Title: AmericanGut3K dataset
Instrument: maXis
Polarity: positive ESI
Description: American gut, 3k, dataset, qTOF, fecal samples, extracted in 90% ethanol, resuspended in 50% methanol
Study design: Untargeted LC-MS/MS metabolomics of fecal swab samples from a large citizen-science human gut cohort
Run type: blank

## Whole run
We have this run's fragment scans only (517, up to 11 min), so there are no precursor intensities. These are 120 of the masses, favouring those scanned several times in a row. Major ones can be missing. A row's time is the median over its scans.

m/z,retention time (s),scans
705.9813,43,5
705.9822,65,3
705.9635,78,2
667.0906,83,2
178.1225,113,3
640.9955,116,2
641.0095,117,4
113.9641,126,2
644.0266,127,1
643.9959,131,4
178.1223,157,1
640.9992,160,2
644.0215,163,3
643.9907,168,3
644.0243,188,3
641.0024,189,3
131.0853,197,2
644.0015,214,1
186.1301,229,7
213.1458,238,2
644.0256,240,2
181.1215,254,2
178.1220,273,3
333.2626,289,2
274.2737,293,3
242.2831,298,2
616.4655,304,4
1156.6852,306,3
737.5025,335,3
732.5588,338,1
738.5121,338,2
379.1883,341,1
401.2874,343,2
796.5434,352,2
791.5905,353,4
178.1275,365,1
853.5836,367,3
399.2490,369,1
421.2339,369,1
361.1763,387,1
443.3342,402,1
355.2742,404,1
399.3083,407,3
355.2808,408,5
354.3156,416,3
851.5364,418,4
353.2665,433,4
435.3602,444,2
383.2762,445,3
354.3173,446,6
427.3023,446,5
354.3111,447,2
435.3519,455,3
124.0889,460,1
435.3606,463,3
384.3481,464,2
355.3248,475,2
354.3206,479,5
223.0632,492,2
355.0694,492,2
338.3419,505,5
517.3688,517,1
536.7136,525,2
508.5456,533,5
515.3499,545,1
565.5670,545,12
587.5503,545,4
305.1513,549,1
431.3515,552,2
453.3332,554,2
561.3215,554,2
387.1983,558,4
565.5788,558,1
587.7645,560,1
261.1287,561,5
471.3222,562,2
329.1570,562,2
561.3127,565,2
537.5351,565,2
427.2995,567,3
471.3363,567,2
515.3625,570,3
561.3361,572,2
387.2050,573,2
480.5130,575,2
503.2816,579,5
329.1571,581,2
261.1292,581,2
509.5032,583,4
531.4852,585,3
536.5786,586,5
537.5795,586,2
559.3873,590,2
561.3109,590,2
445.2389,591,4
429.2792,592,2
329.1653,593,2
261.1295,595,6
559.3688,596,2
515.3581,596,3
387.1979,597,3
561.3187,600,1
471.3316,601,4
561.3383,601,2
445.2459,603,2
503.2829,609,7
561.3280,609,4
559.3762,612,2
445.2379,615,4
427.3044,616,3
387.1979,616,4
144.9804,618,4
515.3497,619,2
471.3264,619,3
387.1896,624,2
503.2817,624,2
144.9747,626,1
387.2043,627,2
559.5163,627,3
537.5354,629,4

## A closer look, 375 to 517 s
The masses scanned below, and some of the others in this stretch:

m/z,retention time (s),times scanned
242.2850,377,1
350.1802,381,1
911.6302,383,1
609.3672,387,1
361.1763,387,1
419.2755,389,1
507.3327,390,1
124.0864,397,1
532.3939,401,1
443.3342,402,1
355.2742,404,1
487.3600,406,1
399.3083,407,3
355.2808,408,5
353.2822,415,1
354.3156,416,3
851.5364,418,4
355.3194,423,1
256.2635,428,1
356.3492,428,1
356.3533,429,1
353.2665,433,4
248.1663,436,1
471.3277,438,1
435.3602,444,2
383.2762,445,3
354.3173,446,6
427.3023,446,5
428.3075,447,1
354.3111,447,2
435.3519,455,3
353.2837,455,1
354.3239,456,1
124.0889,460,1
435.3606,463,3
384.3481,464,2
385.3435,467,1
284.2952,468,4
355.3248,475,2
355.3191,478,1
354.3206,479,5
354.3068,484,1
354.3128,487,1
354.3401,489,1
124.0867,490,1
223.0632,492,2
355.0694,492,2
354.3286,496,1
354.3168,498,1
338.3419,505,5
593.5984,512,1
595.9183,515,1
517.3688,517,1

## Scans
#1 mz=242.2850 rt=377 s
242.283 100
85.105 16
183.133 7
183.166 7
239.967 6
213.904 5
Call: Ion formula probably C16H36N+.

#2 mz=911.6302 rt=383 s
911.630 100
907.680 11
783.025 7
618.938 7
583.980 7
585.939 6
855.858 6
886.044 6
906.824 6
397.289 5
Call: Ion formula probably C45H92NaO16+. Another ion of the same compound would help confirm this.

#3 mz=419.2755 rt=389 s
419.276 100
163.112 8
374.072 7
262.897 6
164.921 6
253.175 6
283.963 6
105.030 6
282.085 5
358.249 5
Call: Ion formula probably C23H40NaO5+. Another ion of the same compound would help confirm this.

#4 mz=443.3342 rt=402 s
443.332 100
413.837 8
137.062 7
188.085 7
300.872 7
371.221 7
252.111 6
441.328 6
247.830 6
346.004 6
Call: Ion formula C23H48NaO6+; adduct and structure open. Another ion of the same compound would help confirm this.

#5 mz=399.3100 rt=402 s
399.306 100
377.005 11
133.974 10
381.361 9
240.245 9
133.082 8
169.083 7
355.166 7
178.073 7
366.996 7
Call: Ion formula probably C21H44NaO5+. Another ion of the same compound would help confirm this.

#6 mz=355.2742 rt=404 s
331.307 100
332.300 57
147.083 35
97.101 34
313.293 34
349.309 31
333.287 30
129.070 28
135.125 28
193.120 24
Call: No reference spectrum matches. Formula: undetermined. Low-mass fragments fit 129.070 C10H9+, 97.101 C7H13+.

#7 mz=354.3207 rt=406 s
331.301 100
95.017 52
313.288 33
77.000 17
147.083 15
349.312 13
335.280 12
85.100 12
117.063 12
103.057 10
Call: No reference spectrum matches. Formula: undetermined. Low-mass fragments fit 85.100 C6H13+.

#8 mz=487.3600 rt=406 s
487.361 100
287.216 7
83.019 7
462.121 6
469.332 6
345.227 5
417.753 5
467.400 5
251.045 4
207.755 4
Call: Ion formula probably C25H52NaO7+. Another ion of the same compound would help confirm this.

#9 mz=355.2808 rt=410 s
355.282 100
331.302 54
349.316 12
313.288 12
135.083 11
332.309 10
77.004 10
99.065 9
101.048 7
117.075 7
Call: Ion formula probably C19H40NaO4+. Another ion of the same compound would help confirm this.

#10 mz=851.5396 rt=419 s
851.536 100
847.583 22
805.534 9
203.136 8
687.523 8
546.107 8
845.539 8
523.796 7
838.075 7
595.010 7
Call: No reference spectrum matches. Formula: undetermined. Precursor loses CH2O2 to 805.534.

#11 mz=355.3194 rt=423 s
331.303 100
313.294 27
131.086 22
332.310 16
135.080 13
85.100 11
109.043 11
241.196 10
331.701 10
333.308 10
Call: Ion formula probably C22H43O3+. A better scan would help confirm this. Some main peaks are unassigned, so the spectrum may be mixed.

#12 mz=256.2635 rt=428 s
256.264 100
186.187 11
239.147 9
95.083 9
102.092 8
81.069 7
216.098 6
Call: Ion formula C16H34NO+; adduct and structure open.

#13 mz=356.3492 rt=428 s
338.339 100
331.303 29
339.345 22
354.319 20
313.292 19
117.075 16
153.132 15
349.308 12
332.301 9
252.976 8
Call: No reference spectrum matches. Formula: undetermined. Precursor loses H2O to 338.339.

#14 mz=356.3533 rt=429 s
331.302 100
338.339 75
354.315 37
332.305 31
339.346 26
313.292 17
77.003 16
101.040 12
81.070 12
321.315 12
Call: Ion formula probably C22H46NO2+. Some main peaks are unassigned, so the spectrum may be mixed.

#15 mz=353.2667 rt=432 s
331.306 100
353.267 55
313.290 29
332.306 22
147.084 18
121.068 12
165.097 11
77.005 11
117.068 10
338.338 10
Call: Ion formula probably C19H38NaO4+. Another ion of the same compound would help confirm this. Some main peaks are unassigned, so the spectrum may be mixed.

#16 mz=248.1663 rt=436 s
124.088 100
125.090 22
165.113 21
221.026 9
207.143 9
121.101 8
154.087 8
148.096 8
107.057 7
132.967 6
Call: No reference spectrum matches. Formula: undetermined. Low-mass fragments fit 121.101 C9H13+.

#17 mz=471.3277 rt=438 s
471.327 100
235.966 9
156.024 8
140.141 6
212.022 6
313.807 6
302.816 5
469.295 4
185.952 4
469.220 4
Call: Ion formula probably C24H48NaO7+. Another ion of the same compound would help confirm this.

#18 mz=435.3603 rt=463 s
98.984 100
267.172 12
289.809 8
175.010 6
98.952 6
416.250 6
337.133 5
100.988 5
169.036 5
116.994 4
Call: Tentatively Tris(2-ethylhexyl)phosphate, CCCCC(CC)COP(=O)(OCC(CC)CCCC)OCC(CC)CCCC or a related isomer (C24H51O4P, [M+H]+). Likely class: Organic phosphoric acids and derivatives. A better scan would help confirm this.
Candidates for C24H51O4P [M+H]+, with the chance of each:
  27% Tris(2-ethylhexyl)phosphate, CCCCC(CC)COP(=O)(OCC(CC)CCCC)OCC(CC)CCCC
  4% trioctyl phosphate, CCCCCCCCOP(=O)(OCCCCCCCC)OCCCCCCCC
  4% didodecyl hydrogen phosphate, CCCCCCCCCCCCOP(=O)(O)OCCCCCCCCCCCC
  65% something else
Annotated peaks:
  98.984 H4O4P+
  267.172 C12H28O4P+

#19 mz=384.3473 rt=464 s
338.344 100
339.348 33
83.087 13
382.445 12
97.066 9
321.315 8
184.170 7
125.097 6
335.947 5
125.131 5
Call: Ion formula C23H46NO3+; adduct and structure open. A better scan would help confirm this.

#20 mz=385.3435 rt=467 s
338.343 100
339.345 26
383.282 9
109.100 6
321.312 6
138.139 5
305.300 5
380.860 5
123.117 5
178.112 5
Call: Ion formula probably C27H45O+. A better scan would help confirm this. Some main peaks are unassigned, so the spectrum may be mixed.

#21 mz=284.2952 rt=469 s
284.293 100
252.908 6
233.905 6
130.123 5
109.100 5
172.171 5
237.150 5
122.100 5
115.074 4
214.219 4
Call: Ion C18H38NO+, likely [M+H]+ of C18H37NO; structure open.

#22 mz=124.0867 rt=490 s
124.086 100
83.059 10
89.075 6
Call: Ion formula C6H10N3+; adduct and structure open. Likely class: Diazines. A better scan would help confirm this.
Annotated peaks:
  83.059 C4H7N2+
  124.086 precursor

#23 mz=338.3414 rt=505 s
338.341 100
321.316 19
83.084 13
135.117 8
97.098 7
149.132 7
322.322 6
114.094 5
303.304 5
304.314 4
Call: Ion formula C22H44NO+; adduct and structure open. A better scan would help confirm this.

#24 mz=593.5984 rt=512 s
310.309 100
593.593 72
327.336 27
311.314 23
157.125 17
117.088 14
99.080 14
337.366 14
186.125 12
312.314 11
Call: Ion C38H77N2O2+, likely [M+H]+ of C38H76N2O2; structure open. Likely class: Fatty Acyls.
Candidates for C38H76N2O2 [M+H]+, with the chance of each:
  44% CCCCCCCCCCCCCCCCCC(=O)NCCNC(=O)CCCCCCCCCCCCCCCCC
  6% CC(C)CCCCCCCCCCCCCCC(=O)NCCNC(=O)CCCCCCCCCCCCCCC(C)C
  50% something else
Annotated peaks:
  99.080 C6H11O+
  310.309 C20H40NO+
  327.336 C20H43N2O+
  593.593 precursor

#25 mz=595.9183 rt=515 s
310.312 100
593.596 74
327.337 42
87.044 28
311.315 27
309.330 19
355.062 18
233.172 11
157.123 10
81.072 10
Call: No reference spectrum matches. Formula: undetermined. Low-mass fragments fit 87.044 C4H7O2+.

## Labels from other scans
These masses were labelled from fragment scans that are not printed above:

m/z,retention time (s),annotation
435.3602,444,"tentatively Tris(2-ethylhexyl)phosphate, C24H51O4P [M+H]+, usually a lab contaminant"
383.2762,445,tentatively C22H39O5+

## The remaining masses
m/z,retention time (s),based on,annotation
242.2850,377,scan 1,tentatively C16H36N+
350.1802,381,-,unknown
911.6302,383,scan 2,tentatively C45H92NaO16+
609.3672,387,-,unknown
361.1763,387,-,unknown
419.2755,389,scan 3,tentatively C23H40NaO5+
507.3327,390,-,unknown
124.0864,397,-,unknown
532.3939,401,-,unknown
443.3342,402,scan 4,probably C23H48NaO6+
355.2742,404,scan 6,unknown
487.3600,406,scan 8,tentatively C25H52NaO7+
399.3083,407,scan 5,tentatively C21H44NaO5+
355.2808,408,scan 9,tentatively C19H40NaO4+
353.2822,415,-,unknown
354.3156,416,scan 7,unknown
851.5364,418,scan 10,unknown
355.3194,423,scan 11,tentatively C22H43O3+ (the spectrum may be mixed)
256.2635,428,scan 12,probably C16H34NO+
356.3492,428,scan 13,unknown
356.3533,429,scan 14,tentatively C22H46NO2+ (the spectrum may be mixed)
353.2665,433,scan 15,tentatively C19H38NaO4+ (the spectrum may be mixed)
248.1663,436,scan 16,unknown
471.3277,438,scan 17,tentatively C24H48NaO7+
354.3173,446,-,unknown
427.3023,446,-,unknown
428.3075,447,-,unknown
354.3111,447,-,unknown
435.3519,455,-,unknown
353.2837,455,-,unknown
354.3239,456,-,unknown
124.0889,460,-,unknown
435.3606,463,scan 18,"tentatively Tris(2-ethylhexyl)phosphate or an isomer, C24H51O4P [M+H]+, usually a lab contaminant"
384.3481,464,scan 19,probably C23H46NO3+
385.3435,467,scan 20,tentatively C27H45O+ (the spectrum may be mixed)
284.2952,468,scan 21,probably C18H37NO [M+H]+
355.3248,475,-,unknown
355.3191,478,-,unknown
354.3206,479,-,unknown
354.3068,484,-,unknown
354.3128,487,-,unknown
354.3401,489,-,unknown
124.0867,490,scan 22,probably C6H10N3+
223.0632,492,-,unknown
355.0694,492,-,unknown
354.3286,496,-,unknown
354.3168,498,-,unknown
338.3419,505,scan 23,probably C22H44NO+
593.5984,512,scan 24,probably C38H76N2O2 [M+H]+
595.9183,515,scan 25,unknown
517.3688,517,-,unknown